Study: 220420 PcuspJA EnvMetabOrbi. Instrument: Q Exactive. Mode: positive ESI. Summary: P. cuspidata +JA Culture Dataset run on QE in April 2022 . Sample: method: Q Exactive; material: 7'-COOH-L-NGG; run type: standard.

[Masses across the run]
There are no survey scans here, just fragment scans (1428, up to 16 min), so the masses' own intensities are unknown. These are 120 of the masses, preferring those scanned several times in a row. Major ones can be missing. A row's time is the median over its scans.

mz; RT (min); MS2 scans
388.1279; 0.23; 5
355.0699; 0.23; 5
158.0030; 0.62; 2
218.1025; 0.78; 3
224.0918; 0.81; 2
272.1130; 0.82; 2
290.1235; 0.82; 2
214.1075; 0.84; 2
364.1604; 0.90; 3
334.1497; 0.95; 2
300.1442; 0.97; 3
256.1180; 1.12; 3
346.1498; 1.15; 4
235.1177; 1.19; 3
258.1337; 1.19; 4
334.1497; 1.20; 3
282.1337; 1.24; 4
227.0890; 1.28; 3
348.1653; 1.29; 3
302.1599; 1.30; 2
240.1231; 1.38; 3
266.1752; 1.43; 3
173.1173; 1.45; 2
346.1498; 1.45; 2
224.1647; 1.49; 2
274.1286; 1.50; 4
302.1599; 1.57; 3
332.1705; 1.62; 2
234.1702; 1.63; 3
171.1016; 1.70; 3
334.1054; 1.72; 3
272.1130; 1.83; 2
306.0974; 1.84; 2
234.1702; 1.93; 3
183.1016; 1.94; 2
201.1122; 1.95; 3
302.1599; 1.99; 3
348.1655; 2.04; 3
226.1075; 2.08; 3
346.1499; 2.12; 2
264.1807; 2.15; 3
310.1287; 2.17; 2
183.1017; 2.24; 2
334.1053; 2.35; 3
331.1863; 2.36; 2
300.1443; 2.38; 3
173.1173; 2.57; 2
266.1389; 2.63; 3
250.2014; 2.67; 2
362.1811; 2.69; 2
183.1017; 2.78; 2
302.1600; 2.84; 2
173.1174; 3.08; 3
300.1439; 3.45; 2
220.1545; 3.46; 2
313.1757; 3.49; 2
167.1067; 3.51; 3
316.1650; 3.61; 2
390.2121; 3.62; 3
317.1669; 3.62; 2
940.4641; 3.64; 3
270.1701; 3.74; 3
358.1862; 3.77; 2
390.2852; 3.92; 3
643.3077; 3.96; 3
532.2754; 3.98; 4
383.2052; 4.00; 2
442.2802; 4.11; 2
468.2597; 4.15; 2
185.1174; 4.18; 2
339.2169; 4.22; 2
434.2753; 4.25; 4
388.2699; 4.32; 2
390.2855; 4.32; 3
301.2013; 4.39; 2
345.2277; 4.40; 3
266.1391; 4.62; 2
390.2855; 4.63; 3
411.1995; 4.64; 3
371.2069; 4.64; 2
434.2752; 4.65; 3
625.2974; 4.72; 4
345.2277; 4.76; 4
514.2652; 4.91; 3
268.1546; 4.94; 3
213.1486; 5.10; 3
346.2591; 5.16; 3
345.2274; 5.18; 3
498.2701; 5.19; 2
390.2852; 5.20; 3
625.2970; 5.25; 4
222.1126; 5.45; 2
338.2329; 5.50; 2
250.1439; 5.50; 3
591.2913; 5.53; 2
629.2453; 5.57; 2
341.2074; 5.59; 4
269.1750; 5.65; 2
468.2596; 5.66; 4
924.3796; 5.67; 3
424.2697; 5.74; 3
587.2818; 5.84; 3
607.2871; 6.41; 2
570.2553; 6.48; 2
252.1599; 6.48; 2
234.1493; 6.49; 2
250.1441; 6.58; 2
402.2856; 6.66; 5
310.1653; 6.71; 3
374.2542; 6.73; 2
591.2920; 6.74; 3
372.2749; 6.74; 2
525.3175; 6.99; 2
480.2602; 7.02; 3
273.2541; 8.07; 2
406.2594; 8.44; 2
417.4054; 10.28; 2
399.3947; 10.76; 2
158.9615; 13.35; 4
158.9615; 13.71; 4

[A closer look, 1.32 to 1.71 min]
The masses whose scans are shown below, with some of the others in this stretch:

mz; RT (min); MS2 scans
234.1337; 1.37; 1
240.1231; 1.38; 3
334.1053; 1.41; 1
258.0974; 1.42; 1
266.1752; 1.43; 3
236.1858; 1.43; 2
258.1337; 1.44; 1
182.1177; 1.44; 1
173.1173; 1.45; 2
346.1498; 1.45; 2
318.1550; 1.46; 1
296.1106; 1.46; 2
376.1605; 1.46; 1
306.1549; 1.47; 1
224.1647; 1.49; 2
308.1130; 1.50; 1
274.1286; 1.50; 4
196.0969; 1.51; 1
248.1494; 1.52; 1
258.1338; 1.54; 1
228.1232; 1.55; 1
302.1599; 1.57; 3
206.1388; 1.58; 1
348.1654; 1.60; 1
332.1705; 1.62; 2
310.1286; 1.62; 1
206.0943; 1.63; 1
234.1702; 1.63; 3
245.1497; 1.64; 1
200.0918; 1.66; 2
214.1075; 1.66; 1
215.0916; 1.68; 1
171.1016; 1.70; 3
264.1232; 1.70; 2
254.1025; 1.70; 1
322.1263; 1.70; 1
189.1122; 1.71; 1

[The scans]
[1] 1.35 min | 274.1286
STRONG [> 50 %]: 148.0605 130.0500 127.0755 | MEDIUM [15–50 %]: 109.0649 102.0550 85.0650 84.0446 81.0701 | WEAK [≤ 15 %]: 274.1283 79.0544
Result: Ion formula C12H20NO6+; adduct and structure open. Likely class: Carboxylic acids and derivatives.
Assigned peaks:
- 274.1283 C12H20NO6+ precursor
- 148.0605 C5H10NO4+
- 130.0500 C5H8NO3+
- 127.0755 C7H11O2+
- 109.0649 C7H9O+
- 102.0550 C4H8NO2+
- 85.0650 C5H9O+
- 84.0446 C4H6NO+
- 81.0701 C6H9+

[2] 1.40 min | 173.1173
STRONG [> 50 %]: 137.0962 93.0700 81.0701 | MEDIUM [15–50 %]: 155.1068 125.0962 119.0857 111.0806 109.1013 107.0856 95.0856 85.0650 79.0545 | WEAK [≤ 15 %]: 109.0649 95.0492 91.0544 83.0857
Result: Ion formula C9H17O3+; adduct and structure open.
Assigned peaks:
- 155.1068 C9H15O2+
- 125.0962 C8H13O+
- 119.0857 C9H11+
- 111.0806 C7H11O+
- 109.1013 C8H13+
- 109.0649 C7H9O+
- 107.0856 C8H11+
- 95.0856 C7H11+
- 95.0492 C6H7O+
- 93.0700 C7H9+
- 91.0544 C7H7+
- 85.0650 C5H9O+
- 81.0701 C6H9+
- 79.0545 C6H7+

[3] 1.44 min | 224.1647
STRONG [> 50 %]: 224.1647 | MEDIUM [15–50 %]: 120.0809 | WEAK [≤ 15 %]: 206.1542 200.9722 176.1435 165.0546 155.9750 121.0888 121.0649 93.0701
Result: Likely formula C13H21NO2 ([M+H]+, ion C13H22NO2+).
Assigned peaks:
- 224.1647 C13H22NO2+ precursor
- 206.1542 C13H20NO+
- 176.1435 C12H18N+
- 120.0809 C8H10N+
- 93.0701 C7H9+

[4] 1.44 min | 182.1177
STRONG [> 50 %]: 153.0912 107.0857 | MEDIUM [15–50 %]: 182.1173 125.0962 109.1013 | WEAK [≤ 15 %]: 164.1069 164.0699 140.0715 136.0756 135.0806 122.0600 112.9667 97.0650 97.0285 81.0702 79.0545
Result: Ion formula C10H16NO2+; adduct and structure open.
Assigned peaks:
- 182.1173 C10H16NO2+ precursor
- 164.1069 C10H14NO+
- 153.0912 C9H13O2+
- 140.0715 C7H10NO2+
- 136.0756 C8H10NO+
- 135.0806 C9H11O+
- 125.0962 C8H13O+
- 122.0600 C7H8NO+
- 109.1013 C8H13+
- 107.0857 C8H11+
- 97.0650 C6H9O+
- 97.0285 C5H5O2+
- 79.0545 C6H7+

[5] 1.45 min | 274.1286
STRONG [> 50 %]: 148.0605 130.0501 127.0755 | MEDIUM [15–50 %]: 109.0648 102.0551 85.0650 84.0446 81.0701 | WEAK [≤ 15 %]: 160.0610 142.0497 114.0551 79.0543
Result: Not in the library, but it fragments like Glu-C7:0 (CCCCCCC(=O)NC(CCC(=O)O)C(=O)O) offset by +13.9793 = +O -H2. 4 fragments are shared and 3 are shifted. That gives C12H19NO6 ([M+H]+). The link is tentative.
Assigned peaks:
- 148.0605 C5H10NO4+
- 142.0497 C6H8NO3+
- 130.0501 C5H8NO3+
- 127.0755 C7H11O2+
- 109.0648 C7H9O+
- 102.0551 C4H8NO2+
- 84.0446 C4H6NO+

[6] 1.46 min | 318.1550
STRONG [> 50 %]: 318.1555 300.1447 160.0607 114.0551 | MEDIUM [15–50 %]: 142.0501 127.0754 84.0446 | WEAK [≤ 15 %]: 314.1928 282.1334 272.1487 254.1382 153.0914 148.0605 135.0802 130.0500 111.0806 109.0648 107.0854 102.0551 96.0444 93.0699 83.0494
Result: Likely formula C14H23NO7 ([M+H]+, ion C14H24NO7+). Likely class: Carboxylic acids and derivatives.
Assigned peaks:
- 318.1555 C14H24NO7+ precursor
- 300.1447 C14H22NO6+
- 282.1334 C14H20NO5+
- 272.1487 C13H22NO5+
- 254.1382 C13H20NO4+
- 160.0607 C6H10NO4+
- 153.0914 C9H13O2+
- 148.0605 C5H10NO4+
- 142.0501 C6H8NO3+
- 135.0802 C9H11O+
- 130.0500 C5H8NO3+
- 127.0754 C7H11O2+
- 114.0551 C5H8NO2+
- 111.0806 C7H11O+
- 109.0648 C7H9O+
- 107.0854 C8H11+
- 102.0551 C4H8NO2+
- 96.0444 C5H6NO+
- 93.0699 C7H9+
- 84.0446 C4H6NO+
- 83.0494 C5H7O+

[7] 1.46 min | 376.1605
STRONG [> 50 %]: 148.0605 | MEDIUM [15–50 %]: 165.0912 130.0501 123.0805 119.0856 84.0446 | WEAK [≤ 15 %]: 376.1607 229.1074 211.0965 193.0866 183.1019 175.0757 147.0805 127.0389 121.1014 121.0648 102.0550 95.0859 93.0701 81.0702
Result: Ion formula probably C16H26NO9+.
Assigned peaks:
- 376.1607 C16H26NO9+ precursor
- 229.1074 C11H17O5+
- 211.0965 C11H15O4+
- 193.0866 C11H13O3+
- 183.1019 C10H15O3+
- 175.0757 C11H11O2+
- 165.0912 C10H13O2+
- 147.0805 C10H11O+
- 127.0389 C6H7O3+
- 123.0805 C8H11O+
- 121.0648 C8H9O+
- 119.0856 C9H11+
- 95.0859 C7H11+
- 81.0702 C6H9+

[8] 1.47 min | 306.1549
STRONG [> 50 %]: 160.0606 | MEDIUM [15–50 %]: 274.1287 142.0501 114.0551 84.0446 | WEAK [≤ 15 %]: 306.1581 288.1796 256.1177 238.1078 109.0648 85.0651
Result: Likely formula C13H23NO7 ([M+H]+, ion C13H24NO7+). Likely class: Carboxylic acids and derivatives.
Assigned peaks:
- 306.1581 C13H24NO7+ precursor
- 274.1287 C12H20NO6+
- 256.1177 C12H18NO5+
- 160.0606 C6H10NO4+
- 142.0501 C6H8NO3+
- 114.0551 C5H8NO2+
- 109.0648 C7H9O+
- 85.0651 C5H9O+
- 84.0446 C4H6NO+

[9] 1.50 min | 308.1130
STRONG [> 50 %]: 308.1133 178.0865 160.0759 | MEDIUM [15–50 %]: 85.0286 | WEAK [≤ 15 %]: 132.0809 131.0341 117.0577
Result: Likely formula C15H17NO6 ([M+H]+, ion C15H18NO6+).
Assigned peaks:
- 308.1133 C15H18NO6+ precursor
- 178.0865 C10H12NO2+
- 160.0759 C10H10NO+
- 132.0809 C9H10N+
- 85.0286 C4H5O2+

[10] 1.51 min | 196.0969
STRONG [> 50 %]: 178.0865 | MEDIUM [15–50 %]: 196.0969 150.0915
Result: Ion formula C10H14NO3+; adduct and structure open.
Assigned peaks:
- 196.0969 C10H14NO3+ precursor
- 178.0865 C10H12NO2+
- 150.0915 C9H12NO+

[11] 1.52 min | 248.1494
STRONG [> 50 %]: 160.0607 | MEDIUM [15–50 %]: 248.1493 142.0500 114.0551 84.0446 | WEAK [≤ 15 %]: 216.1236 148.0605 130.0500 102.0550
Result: Likely formula C11H21NO5 ([M+H]+, ion C11H22NO5+). Likely class: Carboxylic acids and derivatives.
Possible structures for C11H21NO5 [M+H]+ (probability):
- COC(C)(C)CCNC(CCC(=O)O)C(=O)O (in silico) (0.16)
- something else (0.84)
Assigned peaks:
- 248.1493 C11H22NO5+ precursor
- 216.1236 C10H18NO4+
- 160.0607 C6H10NO4+
- 148.0605 C5H10NO4+
- 114.0551 C5H8NO2+
- 84.0446 C4H6NO+

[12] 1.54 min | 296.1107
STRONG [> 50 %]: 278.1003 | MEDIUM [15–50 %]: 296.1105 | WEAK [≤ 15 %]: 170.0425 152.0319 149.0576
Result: Appears at about the same time as scan 5, and together they fit one molecule, C12H19NO6, as [M+H]+ there and [M+Na]+ here. So this ion is probably C12H19NNaO6+.
Possible structures for C12H19NO6 [M+Na]+ (probability):
- CC(=O)CCCCC(=O)NC(CCC(=O)O)C(=O)O (in silico) (0.11)
- 2-[(5-methyl-4-oxohexanoyl)amino]pentanedioic acid, CC(C)C(=O)CCC(=O)NC(CCC(=O)O)C(=O)O (0.04)
- something else (0.85)
Assigned peaks:
- 296.1105 C12H19NNaO6+ precursor
- 278.1003 C12H17NNaO5+
- 170.0425 C5H9NNaO4+
- 152.0319 C5H7NNaO3+
- 149.0576 C7H10NaO2+

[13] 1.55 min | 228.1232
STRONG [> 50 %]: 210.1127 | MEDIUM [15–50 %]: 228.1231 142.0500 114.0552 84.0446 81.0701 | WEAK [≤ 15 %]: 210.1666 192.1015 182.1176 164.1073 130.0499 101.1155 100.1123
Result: Ion formula C11H18NO4+; adduct and structure open. Likely class: Carboxylic acids and derivatives.
Assigned peaks:
- 228.1231 C11H18NO4+ precursor
- 210.1127 C11H16NO3+
- 192.1015 C11H14NO2+
- 182.1176 C10H16NO2+
- 142.0500 C6H8NO3+
- 130.0499 C5H8NO3+
- 114.0552 C5H8NO2+
- 100.1123 C6H14N+
- 84.0446 C4H6NO+
- 81.0701 C6H9+

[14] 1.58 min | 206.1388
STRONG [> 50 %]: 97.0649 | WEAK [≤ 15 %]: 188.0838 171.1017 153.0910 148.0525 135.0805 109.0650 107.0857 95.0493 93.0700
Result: Likely formula C9H16O4 ([M+NH4]+, ion C9H20NO4+).
Assigned peaks:
- 171.1017 C9H15O3+
- 135.0805 C9H11O+
- 109.0650 C7H9O+
- 97.0649 C6H9O+
- 93.0700 C7H9+

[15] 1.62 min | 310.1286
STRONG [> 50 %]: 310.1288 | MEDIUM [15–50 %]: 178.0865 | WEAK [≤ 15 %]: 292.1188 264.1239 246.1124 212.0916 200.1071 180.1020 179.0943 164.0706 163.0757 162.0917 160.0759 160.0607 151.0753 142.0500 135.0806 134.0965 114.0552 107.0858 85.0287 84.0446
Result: Likely formula C15H19NO6 ([M+H]+, ion C15H20NO6+).
Assigned peaks:
- 310.1288 C15H20NO6+ precursor
- 292.1188 C15H18NO5+
- 264.1239 C14H18NO4+
- 246.1124 C14H16NO3+
- 212.0916 C10H14NO4+
- 200.1071 C13H14NO+
- 180.1020 C10H14NO2+
- 179.0943 C10H13NO2+•
- 178.0865 C10H12NO2+
- 164.0706 C9H10NO2+
- 163.0757 C10H11O2+
- 162.0917 C10H12NO+
- 160.0759 C10H10NO+
- 160.0607 C6H10NO4+
- 151.0753 C9H11O2+
- 142.0500 C6H8NO3+
- 135.0806 C9H11O+
- 134.0965 C9H12N+
- 114.0552 C5H8NO2+
- 107.0858 C8H11+
- 85.0287 C4H5O2+
- 84.0446 C4H6NO+

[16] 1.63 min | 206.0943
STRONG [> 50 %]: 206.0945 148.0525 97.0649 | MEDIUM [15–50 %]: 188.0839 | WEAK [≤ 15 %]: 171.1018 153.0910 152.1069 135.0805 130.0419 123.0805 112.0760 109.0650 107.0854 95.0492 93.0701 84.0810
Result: Ion formula probably C9H17ClNO2+. This spectrum alone may not be enough to confirm it.
Assigned peaks:
- 206.0945 C9H17ClNO2+ precursor
- 188.0839 C9H15ClNO+
- 152.1069 C9H14NO+
- 109.0650 C7H9O+
- 97.0649 C6H9O+
- 93.0701 C7H9+

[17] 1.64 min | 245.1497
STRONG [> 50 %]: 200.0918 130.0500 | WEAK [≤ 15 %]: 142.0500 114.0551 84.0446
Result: Likely formula C11H20N2O4 ([M+H]+, ion C11H21N2O4+).
Possible structures for C11H20N2O4 [M+H]+ (probability):
- hexanoylglutamine, CCCCCC(=O)NC(CCC(N)=O)C(=O)O (0.10)
- something else (0.90)
Assigned peaks:
- 200.0918 C9H14NO4+
- 142.0500 C6H8NO3+
- 130.0500 C5H8NO3+
- 84.0446 C4H6NO+

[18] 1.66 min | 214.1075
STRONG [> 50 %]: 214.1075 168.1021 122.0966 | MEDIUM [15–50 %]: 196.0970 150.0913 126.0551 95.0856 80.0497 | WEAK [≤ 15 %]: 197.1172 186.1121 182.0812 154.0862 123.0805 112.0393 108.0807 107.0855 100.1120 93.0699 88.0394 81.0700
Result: kainic acid, C10H15NO4, [M+H]+, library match (level 2). SMILES C=C(C)C1CNC(C(=O)O)C1CC(=O)O Stereochemistry is not determined. Belongs to Carboxylic acids and derivatives.
Assigned peaks:
- 214.1075 C10H16NO4+ precursor
- 196.0970 C10H14NO3+
- 186.1121 C9H16NO3+
- 168.1021 C9H14NO2+
- 154.0862 C8H12NO2+ from *C1C(C(=C)C)CNC1C(=O)O
- 150.0913 C9H12NO+
- 126.0551 C6H8NO2+
- 123.0805 C8H11O+
- 122.0966 C8H12N+
- 112.0393 C5H6NO2+
- 108.0807 C7H10N+
- 107.0855 C8H11+
- 95.0856 C7H11+
- 93.0699 C7H9+
- 88.0394 C3H6NO2+
- 81.0700 C6H9+
- 80.0497 C5H6N+

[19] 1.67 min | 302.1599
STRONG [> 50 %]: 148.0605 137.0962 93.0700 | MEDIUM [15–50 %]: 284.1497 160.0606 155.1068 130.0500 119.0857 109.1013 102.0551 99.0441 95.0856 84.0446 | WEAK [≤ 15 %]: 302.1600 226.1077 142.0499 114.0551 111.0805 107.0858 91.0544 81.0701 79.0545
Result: Likely formula C14H23NO6 ([M+H]+, ion C14H24NO6+). Likely class: Carboxylic acids and derivatives.
Assigned peaks:
- 302.1600 C14H24NO6+ precursor
- 284.1497 C14H22NO5+
- 226.1077 C11H16NO4+
- 160.0606 C6H10NO4+
- 155.1068 C9H15O2+
- 148.0605 C5H10NO4+
- 142.0499 C6H8NO3+
- 130.0500 C5H8NO3+
- 119.0857 C9H11+
- 114.0551 C5H8NO2+
- 111.0805 C7H11O+
- 109.1013 C8H13+
- 107.0858 C8H11+
- 102.0551 C4H8NO2+
- 99.0441 C5H7O2+
- 95.0856 C7H11+
- 93.0700 C7H9+
- 91.0544 C7H7+
- 84.0446 C4H6NO+
- 81.0701 C6H9+
- 79.0545 C6H7+

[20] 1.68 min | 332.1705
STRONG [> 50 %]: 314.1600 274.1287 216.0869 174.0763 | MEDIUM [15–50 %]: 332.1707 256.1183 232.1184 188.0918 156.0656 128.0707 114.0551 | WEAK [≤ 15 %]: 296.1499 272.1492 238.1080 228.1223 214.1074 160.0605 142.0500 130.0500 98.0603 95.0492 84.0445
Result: Likely formula C15H25NO7 ([M+H]+, ion C15H26NO7+).
Assigned peaks:
- 332.1707 C15H26NO7+ precursor
- 314.1600 C15H24NO6+
- 296.1499 C15H22NO5+
- 274.1287 C12H20NO6+
- 272.1492 C13H22NO5+
- 256.1183 C12H18NO5+
- 238.1080 C12H16NO4+
- 232.1184 C10H18NO5+
- 216.0869 C9H14NO5+
- 214.1074 C10H16NO4+
- 188.0918 C8H14NO4+
- 174.0763 C7H12NO4+
- 160.0605 C6H10NO4+
- 156.0656 C7H10NO3+
- 142.0500 C6H8NO3+
- 130.0500 C5H8NO3+
- 128.0707 C6H10NO2+
- 114.0551 C5H8NO2+
- 98.0603 C5H8NO+
- 95.0492 C6H7O+
- 84.0445 C4H6NO+

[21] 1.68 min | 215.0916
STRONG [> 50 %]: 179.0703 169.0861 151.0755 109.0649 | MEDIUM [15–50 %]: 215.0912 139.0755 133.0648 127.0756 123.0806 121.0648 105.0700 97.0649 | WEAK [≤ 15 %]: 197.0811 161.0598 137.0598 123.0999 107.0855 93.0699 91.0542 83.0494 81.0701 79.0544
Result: Likely formula C10H14O5 ([M+H]+, ion C10H15O5+).
Assigned peaks:
- 215.0912 C10H15O5+ precursor
- 197.0811 C10H13O4+
- 179.0703 C10H11O3+
- 169.0861 C9H13O3+
- 161.0598 C10H9O2+
- 151.0755 C9H11O2+
- 139.0755 C8H11O2+
- 137.0598 C8H9O2+
- 133.0648 C9H9O+
- 127.0756 C7H11O2+
- 123.0806 C8H11O+
- 121.0648 C8H9O+
- 109.0649 C7H9O+
- 107.0855 C8H11+
- 105.0700 C8H9+
- 97.0649 C6H9O+
- 93.0699 C7H9+
- 91.0542 C7H7+
- 83.0494 C5H7O+
- 81.0701 C6H9+
- 79.0544 C6H7+

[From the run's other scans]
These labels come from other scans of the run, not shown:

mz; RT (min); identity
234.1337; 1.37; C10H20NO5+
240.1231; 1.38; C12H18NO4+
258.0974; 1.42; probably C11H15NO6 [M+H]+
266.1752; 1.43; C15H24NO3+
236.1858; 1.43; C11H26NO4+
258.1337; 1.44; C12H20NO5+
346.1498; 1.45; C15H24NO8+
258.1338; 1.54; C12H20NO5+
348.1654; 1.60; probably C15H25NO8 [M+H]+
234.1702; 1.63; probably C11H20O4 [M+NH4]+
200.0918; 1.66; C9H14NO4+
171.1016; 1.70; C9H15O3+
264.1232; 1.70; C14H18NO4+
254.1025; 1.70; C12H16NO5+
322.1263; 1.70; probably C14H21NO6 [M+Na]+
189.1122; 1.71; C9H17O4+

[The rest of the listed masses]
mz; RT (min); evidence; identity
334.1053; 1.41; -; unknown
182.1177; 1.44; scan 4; C10H16NO2+
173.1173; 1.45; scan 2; C9H17O3+
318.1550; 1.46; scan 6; probably C14H23NO7 [M+H]+
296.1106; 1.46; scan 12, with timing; probably [M+Na]+ of the molecule that gives 274.1286 (C12H19NO6)
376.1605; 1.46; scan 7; tentatively C16H26NO9+
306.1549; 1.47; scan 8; probably C13H23NO7 [M+H]+
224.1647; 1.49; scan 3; probably C13H21NO2 [M+H]+
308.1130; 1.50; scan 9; probably C15H17NO6 [M+H]+
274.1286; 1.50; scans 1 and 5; probably C12H19NO6 [M+H]+
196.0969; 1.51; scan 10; C10H14NO3+
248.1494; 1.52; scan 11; probably C11H21NO5 [M+H]+
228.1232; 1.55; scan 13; C11H18NO4+
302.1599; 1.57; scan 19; probably C14H23NO6 [M+H]+
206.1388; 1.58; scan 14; probably C9H16O4 [M+NH4]+
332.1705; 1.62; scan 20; probably C15H25NO7 [M+H]+
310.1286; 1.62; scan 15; probably C15H19NO6 [M+H]+
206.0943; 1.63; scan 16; tentatively C9H17ClNO2+
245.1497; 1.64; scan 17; probably C11H20N2O4 [M+H]+
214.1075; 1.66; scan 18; putatively kainic acid, C10H15NO4 [M+H]+
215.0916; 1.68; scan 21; probably C10H14O5 [M+H]+

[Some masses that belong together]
- At 1.50 min, 2 masses probably come from one molecule, C12H19NO6: 274.1286 [M+H]+ and 296.1106 [M+Na]+.